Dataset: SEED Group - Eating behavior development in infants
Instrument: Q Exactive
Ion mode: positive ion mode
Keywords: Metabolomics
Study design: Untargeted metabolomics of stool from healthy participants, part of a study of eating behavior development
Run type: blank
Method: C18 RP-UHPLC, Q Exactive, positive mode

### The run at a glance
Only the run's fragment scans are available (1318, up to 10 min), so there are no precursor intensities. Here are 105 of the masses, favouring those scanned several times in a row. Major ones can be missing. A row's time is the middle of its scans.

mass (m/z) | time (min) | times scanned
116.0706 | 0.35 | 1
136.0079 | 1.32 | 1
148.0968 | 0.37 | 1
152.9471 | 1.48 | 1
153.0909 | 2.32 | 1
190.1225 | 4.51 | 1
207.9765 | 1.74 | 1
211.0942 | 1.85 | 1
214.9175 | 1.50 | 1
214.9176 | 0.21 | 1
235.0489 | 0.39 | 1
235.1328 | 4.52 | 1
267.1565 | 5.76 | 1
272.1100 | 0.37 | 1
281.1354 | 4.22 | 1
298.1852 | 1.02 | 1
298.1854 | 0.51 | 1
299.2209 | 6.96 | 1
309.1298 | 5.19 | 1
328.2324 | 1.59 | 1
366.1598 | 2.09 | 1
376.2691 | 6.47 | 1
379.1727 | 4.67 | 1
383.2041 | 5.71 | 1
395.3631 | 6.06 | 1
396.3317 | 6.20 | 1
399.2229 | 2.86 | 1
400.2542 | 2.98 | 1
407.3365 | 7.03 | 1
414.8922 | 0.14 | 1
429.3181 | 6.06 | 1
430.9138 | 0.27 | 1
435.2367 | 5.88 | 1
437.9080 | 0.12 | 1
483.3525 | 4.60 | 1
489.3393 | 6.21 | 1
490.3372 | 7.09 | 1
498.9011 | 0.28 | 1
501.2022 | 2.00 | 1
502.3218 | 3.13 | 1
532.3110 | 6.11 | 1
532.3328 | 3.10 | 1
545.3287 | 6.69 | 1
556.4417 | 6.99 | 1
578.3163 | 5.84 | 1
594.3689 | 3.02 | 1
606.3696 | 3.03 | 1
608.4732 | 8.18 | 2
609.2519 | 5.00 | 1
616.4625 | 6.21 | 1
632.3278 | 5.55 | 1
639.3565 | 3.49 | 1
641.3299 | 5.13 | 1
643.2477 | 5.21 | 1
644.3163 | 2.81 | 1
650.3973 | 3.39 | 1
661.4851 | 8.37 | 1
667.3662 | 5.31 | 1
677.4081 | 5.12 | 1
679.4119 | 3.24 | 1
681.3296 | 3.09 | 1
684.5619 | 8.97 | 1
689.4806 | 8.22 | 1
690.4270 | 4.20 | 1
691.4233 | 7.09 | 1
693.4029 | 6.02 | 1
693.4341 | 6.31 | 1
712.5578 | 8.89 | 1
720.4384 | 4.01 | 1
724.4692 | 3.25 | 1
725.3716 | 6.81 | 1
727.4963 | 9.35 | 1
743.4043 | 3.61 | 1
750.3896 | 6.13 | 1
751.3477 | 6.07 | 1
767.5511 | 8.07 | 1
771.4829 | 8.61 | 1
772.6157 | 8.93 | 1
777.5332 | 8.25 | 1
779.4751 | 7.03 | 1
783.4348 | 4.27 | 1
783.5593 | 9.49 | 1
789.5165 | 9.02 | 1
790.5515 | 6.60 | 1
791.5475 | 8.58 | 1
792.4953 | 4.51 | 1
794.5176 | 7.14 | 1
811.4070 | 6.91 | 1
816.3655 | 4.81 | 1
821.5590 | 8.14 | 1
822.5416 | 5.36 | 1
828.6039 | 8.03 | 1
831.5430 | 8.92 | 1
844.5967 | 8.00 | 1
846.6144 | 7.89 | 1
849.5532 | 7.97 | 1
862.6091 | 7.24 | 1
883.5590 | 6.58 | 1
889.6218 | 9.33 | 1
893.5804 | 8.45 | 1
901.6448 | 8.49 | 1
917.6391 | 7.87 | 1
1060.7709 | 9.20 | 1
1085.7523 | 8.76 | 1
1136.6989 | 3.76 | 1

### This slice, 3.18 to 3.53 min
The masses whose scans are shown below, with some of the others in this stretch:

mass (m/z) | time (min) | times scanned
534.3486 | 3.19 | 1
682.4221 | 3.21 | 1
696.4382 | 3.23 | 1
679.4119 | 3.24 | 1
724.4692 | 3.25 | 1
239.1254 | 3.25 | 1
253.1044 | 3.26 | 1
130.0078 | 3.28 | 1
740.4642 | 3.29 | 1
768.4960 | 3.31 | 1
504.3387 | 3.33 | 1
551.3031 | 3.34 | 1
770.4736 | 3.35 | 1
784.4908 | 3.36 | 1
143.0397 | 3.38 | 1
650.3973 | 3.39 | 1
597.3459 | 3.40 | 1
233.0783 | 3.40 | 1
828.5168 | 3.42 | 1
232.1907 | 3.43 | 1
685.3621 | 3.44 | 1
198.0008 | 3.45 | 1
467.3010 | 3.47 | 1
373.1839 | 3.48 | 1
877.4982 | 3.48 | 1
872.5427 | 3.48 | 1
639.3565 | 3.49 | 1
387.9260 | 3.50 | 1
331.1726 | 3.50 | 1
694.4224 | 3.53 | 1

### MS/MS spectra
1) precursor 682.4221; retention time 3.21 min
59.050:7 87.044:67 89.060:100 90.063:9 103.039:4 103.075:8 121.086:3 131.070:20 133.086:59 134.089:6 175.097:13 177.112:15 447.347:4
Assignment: Ion C29H64NO16+, likely [M+NH4]+ of C29H60O16; structure open. Confidence 0.76.
Peak formulas, by exact mass:
- m/z 59.050 C3H7O+
- m/z 87.044 C4H7O2+
- m/z 89.060 C4H9O2+
- m/z 103.039 C4H7O3+
- m/z 103.075 C5H11O2+
- m/z 131.070 C6H11O3+
- m/z 175.097 C8H15O4+

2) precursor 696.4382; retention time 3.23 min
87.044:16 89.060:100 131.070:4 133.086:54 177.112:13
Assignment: [M+NH4]+ of C30H62O16; best candidate, uncertain: HO-PEG15-OH, OCCOCCOCCOCCOCCOCCOCCOCCOCCOCCOCCOCCOCCOCCOCCO. Confidence 0.67. Likely class: Organooxygen compounds.
Peak formulas, by exact mass:
- m/z 87.044 C4H7O2+
- m/z 89.060 C4H9O2+
- m/z 131.070 C6H11O3+
Chance of each structure for C30H62O16 [M+NH4]+:
- 67% HO-PEG15-OH, OCCOCCOCCOCCOCCOCCOCCOCCOCCOCCOCCOCCOCCOCCOCCO
- 33% something else

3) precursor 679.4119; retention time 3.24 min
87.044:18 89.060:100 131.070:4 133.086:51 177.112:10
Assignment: Comes out with scan 2, and together they fit one molecule, C30H62O16, as [M+NH4]+ there and [M+H]+ here. [M+H]+ of C30H62O16, probably HO-PEG15-OH, OCCOCCOCCOCCOCCOCCOCCOCCOCCOCCOCCOCCOCCOCCOCCO. Confidence 0.86. Likely class: Organooxygen compounds.
Peak formulas, by exact mass:
- m/z 87.044 C4H7O2+
- m/z 89.060 C4H9O2+ (*CCOCCO)
- m/z 131.070 C6H11O3+
Chance of each structure for C30H62O16 [M+H]+:
- 86% HO-PEG15-OH, OCCOCCOCCOCCOCCOCCOCCOCCOCCOCCOCCOCCOCCOCCOCCO
- 14% something else

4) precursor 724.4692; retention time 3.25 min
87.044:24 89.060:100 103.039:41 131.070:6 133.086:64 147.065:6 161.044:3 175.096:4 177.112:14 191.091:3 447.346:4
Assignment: Ion formula probably C32H70NO16+. Confidence 0.64. Likely class: Organooxygen compounds.
Peak formulas, by exact mass:
- m/z 87.044 C4H7O2+
- m/z 89.060 C4H9O2+
- m/z 103.039 C4H7O3+
- m/z 131.070 C6H11O3+
- m/z 147.065 C6H11O4+

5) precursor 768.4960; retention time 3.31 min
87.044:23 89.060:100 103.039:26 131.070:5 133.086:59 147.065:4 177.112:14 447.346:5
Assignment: Ion C34H74NO17+, likely [M+NH4]+ of C34H70O17; structure open. Confidence 0.85. Likely class: Organooxygen compounds. A better scan would help confirm this.
Peak formulas, by exact mass:
- m/z 87.044 C4H7O2+
- m/z 89.060 C4H9O2+
- m/z 103.039 C4H7O3+
- m/z 131.070 C6H11O3+

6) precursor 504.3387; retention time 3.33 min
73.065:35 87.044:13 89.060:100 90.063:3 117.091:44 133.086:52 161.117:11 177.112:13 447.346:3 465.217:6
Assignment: [M+NH4]+ of C22H46O11; best candidate, uncertain: CCOCCOCCOCCOCCOCCOCCOCCOCCOCCOCCO. Confidence 0.61. Likely class: Organooxygen compounds.
Peak formulas, by exact mass:
- m/z 73.065 C4H9O+
- m/z 87.044 C4H7O2+
- m/z 89.060 C4H9O2+
- m/z 117.091 C6H13O2+
- m/z 161.117 C8H17O3+
Chance of each structure for C22H46O11 [M+NH4]+:
- 61% CCOCCOCCOCCOCCOCCOCCOCCOCCOCCOCCO
- 39% something else

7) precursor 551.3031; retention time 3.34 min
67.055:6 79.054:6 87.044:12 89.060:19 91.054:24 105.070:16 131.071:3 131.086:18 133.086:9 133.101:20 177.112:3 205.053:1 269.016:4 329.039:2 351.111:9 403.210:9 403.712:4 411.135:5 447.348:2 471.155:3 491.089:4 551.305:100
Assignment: Ion formula probably C24H48NaO12+. Another ion of the same compound would help confirm this. Confidence 0.53.
Peak formulas, by exact mass:
- m/z 67.055 C5H7+
- m/z 79.054 C6H7+
- m/z 87.044 C4H7O2+
- m/z 89.060 C4H9O2+
- m/z 91.054 C7H7+
- m/z 105.070 C8H9+
- m/z 131.071 C6H11O3+
- m/z 131.086 C10H11+
- m/z 551.305 precursor

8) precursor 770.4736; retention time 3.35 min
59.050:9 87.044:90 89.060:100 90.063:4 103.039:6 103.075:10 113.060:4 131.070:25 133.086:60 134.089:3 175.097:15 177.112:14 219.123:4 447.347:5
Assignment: Ion formula probably C33H72NO18+. Confidence 0.62.
Peak formulas, by exact mass:
- m/z 59.050 C3H7O+
- m/z 87.044 C4H7O2+
- m/z 89.060 C4H9O2+
- m/z 103.039 C4H7O3+
- m/z 103.075 C5H11O2+
- m/z 113.060 C6H9O2+
- m/z 131.070 C6H11O3+
- m/z 175.097 C8H15O4+

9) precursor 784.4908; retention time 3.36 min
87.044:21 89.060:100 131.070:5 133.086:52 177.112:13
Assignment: [M+NH4]+ of C34H70O18, probably HO-PEG17-OH, OCCOCCOCCOCCOCCOCCOCCOCCOCCOCCOCCOCCOCCOCCOCCOCCOCCO. Confidence 0.87. Likely class: Organooxygen compounds.
Peak formulas, by exact mass:
- m/z 87.044 C4H7O2+
- m/z 89.060 C4H9O2+ (*CCOCCO)
- m/z 131.070 C6H11O3+
Chance of each structure for C34H70O18 [M+NH4]+:
- 87% HO-PEG17-OH, OCCOCCOCCOCCOCCOCCOCCOCCOCCOCCOCCOCCOCCOCCOCCOCCOCCO
- 13% something else

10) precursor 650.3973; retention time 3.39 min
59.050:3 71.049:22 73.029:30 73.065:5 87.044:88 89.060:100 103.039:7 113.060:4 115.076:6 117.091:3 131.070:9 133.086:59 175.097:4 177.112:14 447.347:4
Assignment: Ion C28H60NO15+, likely [M+NH4]+ of C28H56O15; structure open. Confidence 0.88.
Peak formulas, by exact mass:
- m/z 71.049 C4H7O+
- m/z 73.029 C3H5O2+
- m/z 73.065 C4H9O+
- m/z 87.044 C4H7O2+
- m/z 89.060 C4H9O2+
- m/z 103.039 C4H7O3+
- m/z 113.060 C6H9O2+
- m/z 115.076 C6H11O2+
- m/z 131.070 C6H11O3+
- m/z 175.097 C8H15O4+
Chance of each structure:
- 24% COC(=O)CCOCCOCCOCCOCCOCCOCCOCCOCCOCCOCCOCCOCCO as [M+NH4]+
- 9% CC(=O)OCCOCCOCCOCCOCCOCCOCCOCCOCCOCCOCCOCCOCCO as [M+NH4]+
- 7% NOCCOCCOCCOCCOCCOCCOCCOCCOCCOCCOCCOCCOCCOCCO as [M+H]+
- 3% O=CCOCCOCCOCCOCCOCCOCCOCCOCCOCCOCCOCCOCCOCCO as [M+NH4]+ (in silico)
- 57% something else

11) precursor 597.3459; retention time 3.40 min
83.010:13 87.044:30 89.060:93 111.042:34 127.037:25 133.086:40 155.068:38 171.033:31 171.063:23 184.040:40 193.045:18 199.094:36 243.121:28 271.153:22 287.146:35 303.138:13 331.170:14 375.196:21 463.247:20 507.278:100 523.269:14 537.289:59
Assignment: Ion C26H54NaO13+, likely [M+Na]+ of C26H54O13; structure open. Another ion of the same compound would help confirm this. Confidence 0.76.
Peak formulas, by exact mass:
- m/z 83.010 C2H4NaO2+
- m/z 87.044 C4H7O2+
- m/z 89.060 C4H9O2+
- m/z 111.042 C4H8NaO2+
- m/z 127.037 C4H8NaO3+
- m/z 155.068 C6H12NaO3+
- m/z 171.063 C6H12NaO4+
- m/z 199.094 C8H16NaO4+
- m/z 243.121 C10H20NaO5+
- m/z 287.146 C12H24NaO6+
- m/z 507.278 C22H44NaO11+ (C4H10O2 lost)
- m/z 537.289 C23H46NaO12+ (C3H8O lost)

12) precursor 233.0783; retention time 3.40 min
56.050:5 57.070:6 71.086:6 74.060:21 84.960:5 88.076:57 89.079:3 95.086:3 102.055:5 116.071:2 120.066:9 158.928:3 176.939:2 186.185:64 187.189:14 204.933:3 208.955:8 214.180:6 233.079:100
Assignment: Ion formula probably C11H14NaO4+. A better scan would help confirm this.

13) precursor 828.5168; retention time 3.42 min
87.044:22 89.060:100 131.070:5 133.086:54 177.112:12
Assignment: [M+NH4]+ of C36H74O19, probably OCCOCCOCCOCCOCCOCCOCCOCCOCCOCCOCCOCCOCCOCCOCCOCCOCCOCCO. Confidence 0.70. Likely class: Organooxygen compounds.
Peak formulas, by exact mass:
- m/z 87.044 C4H7O2+
- m/z 89.060 C4H9O2+ (*CCOCCO)
- m/z 131.070 C6H11O3+
Chance of each structure for C36H74O19 [M+NH4]+:
- 70% OCCOCCOCCOCCOCCOCCOCCOCCOCCOCCOCCOCCOCCOCCOCCOCCOCCOCCO
- 30% something else

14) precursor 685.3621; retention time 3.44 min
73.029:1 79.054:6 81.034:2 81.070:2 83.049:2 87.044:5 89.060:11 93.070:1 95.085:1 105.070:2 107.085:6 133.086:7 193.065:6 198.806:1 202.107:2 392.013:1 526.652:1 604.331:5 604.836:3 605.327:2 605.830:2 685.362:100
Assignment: Ion C29H58NaO16+, likely [M+Na]+ of C29H58O16; structure open. Confidence 0.75. Likely class: Carboxylic acids and derivatives. Another ion of the same compound would help confirm this.
Peak formulas, by exact mass:
- m/z 73.029 C3H5O2+
- m/z 79.054 C6H7+
- m/z 81.034 C5H5O+
- m/z 81.070 C6H9+
- m/z 83.049 C5H7O+
- m/z 87.044 C4H7O2+
- m/z 89.060 C4H9O2+
- m/z 93.070 C7H9+
- m/z 95.085 C7H11+
- m/z 105.070 C8H9+
- m/z 107.085 C8H11+
- m/z 193.065 C14H9O+
- m/z 685.362 precursor

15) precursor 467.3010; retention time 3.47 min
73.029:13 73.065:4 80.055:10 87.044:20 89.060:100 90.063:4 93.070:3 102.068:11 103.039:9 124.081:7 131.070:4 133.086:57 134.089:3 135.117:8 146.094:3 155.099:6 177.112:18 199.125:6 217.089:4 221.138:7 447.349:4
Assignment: Low-mass fragments fit 135.117 C10H15+, 103.039 C4H7O3+, 89.060 C4H9O2+, 87.044 C4H7O2+, 73.029 C3H5O2+. Formula candidates: C26H43O7+, score 0.28.

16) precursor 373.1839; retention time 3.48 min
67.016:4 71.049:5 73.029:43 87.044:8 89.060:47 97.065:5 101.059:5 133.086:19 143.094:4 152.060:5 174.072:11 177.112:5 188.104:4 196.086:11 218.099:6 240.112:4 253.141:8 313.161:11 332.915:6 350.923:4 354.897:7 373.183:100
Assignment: Low-mass fragments fit 101.059 C5H9O2+, 97.065 C6H9O+, 89.060 C4H9O2+, 87.044 C4H7O2+, 73.029 C3H5O2+, 71.049 C4H7O+.

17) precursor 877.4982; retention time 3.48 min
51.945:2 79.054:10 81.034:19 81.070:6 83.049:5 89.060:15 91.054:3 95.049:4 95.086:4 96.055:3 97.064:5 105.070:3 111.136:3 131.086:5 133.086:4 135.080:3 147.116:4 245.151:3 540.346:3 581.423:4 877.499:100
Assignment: [M+Na]+ of C38H78O20; best candidate, uncertain: OCCOCCOCCOCCOCCOCCOCCOCCOCCOCCOCCOCCOCCOCCOCCOCCOCCOCCOCCO. Confidence 0.68. Likely class: Organooxygen compounds. Another ion of the same compound would help confirm this.
Peak formulas, by exact mass:
- m/z 79.054 C6H7+
- m/z 81.034 C5H5O+
- m/z 81.070 C6H9+
- m/z 83.049 C5H7O+
- m/z 89.060 C4H9O2+
- m/z 91.054 C7H7+
- m/z 95.049 C6H7O+
- m/z 95.086 C7H11+
- m/z 97.064 C6H9O+
- m/z 105.070 C8H9+
- m/z 131.086 C10H11+
- m/z 135.080 C9H11O+
- m/z 147.116 C11H15+
- m/z 877.499 precursor

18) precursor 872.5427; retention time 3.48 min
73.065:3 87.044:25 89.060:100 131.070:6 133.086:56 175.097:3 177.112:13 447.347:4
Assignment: Comes out with scan 17, and the two masses fit one molecule, C38H78O20, as [M+Na]+ there and [M+NH4]+ here. [M+NH4]+ of C38H78O20, probably OCCOCCOCCOCCOCCOCCOCCOCCOCCOCCOCCOCCOCCOCCOCCOCCOCCOCCOCCO. Confidence 0.73. Likely class: Organooxygen compounds.
Peak formulas, by exact mass:
- m/z 87.044 C4H7O2+
- m/z 89.060 C4H9O2+ (*CCOCCO)
- m/z 131.070 C6H11O3+
Chance of each structure for C38H78O20 [M+NH4]+:
- 73% OCCOCCOCCOCCOCCOCCOCCOCCOCCOCCOCCOCCOCCOCCOCCOCCOCCOCCOCCO
- 27% something else

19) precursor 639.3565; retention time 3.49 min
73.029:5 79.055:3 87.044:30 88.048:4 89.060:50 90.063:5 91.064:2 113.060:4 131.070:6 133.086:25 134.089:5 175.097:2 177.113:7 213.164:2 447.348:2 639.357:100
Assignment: Ion C28H56NaO14+, likely [M+Na]+ of C28H56O14; structure open. Another ion of the same compound would help confirm this. Confidence 0.81.
Peak formulas, by exact mass:
- m/z 73.029 C3H5O2+
- m/z 79.055 C6H7+
- m/z 87.044 C4H7O2+
- m/z 89.060 C4H9O2+
- m/z 113.060 C6H9O2+
- m/z 131.070 C6H11O3+
- m/z 639.357 precursor

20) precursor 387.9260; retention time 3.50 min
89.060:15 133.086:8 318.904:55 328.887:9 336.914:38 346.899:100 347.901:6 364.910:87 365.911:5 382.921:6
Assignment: Likely inorganic or metal-containing ion. Confidence 0.80.

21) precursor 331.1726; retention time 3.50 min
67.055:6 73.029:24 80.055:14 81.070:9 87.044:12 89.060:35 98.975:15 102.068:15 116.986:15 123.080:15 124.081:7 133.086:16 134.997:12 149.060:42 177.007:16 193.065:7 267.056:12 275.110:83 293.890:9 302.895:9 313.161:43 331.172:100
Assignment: Losses from the precursor: H2O to 313.161, C4H8 to 275.110. Formula candidates: C14H28NaO7+, score 0.66. If right, neutral C14H28O7, [M+Na]+. Assuming C14H28NaO7+: fragments: 313.161 C14H26NaO6+, 275.110 C10H20NaO7+, 149.060 C9H9O2+, 123.080 C8H11O+, 89.060 C4H9O2+, 87.044 C4H7O2+, 81.070 C6H9+, 73.029 C3H5O2+, 67.055 C5H7+.

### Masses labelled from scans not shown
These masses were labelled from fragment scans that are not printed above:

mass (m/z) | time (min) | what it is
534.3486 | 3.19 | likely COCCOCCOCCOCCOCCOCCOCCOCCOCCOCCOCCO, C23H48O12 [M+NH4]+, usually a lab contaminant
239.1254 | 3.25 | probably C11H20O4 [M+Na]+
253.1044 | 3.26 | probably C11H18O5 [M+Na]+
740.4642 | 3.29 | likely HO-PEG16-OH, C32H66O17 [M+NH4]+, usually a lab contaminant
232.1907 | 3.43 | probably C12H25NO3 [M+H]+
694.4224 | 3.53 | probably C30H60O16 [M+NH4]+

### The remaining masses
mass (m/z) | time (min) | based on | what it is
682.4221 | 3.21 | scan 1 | probably C29H60O16 [M+NH4]+
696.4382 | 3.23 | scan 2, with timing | probably [M+NH4]+ of the molecule that gives 679.4119 (likely HO-PEG15-OH), usually a lab contaminant
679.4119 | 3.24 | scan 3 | likely HO-PEG15-OH, C30H62O16 [M+H]+, usually a lab contaminant
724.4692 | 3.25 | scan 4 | tentatively C32H70NO16+, in a PEG-type series, so probably a contaminant
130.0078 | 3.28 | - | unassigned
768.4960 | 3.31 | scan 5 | probably C34H70O17 [M+NH4]+, in a PEG-type series, so probably a contaminant
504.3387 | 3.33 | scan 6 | tentatively CCOCCOCCOCCOCCOCCOCCOCCOCCOCCOCCO, C22H46O11 [M+NH4]+, usually a lab contaminant
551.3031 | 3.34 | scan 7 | tentatively C24H48NaO12+
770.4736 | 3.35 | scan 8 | tentatively C33H72NO18+
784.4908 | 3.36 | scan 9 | likely HO-PEG17-OH, C34H70O18 [M+NH4]+, usually a lab contaminant
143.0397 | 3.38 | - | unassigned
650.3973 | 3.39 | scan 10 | probably C28H56O15 [M+NH4]+
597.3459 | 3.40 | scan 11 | probably C26H54O13 [M+Na]+
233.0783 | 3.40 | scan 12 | tentatively C11H14NaO4+
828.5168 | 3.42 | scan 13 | likely OCCOCCOCCOCCOCCOCCOCCOCCOCCOCCOCCOCCOCCOCCOCCOCCOCCOCCO, C36H74O19 [M+NH4]+, usually a lab contaminant
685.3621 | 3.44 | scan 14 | probably C29H58O16 [M+Na]+
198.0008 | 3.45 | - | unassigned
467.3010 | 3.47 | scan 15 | unassigned
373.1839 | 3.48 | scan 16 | unassigned
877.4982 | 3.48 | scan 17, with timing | probably [M+Na]+ of the molecule that gives 872.5427 (C38H78O20), usually a lab contaminant
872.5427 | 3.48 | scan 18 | likely OCCOCCOCCOCCOCCOCCOCCOCCOCCOCCOCCOCCOCCOCCOCCOCCOCCOCCOCCO, C38H78O20 [M+NH4]+, usually a lab contaminant
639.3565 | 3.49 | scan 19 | probably C28H56O14 [M+Na]+
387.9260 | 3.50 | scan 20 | probably an inorganic or metal-containing ion
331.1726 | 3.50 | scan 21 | unassigned

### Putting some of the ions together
- At 3.24 min, 2 masses probably come from one molecule, likely HO-PEG15-OH (C30H62O16), usually a lab contaminant: 679.4119 [M+H]+ and 696.4382 [M+NH4]+.
- At 3.48 min, 2 masses probably come from one molecule, likely OCCOCCOCCOCCOCCOCCOCCOCCOCCOCCOCCOCCOCCOCCOCCOCCOCCOCCOCCO (C38H78O20), usually a lab contaminant: 872.5427 [M+NH4]+ and 877.4982 [M+Na]+.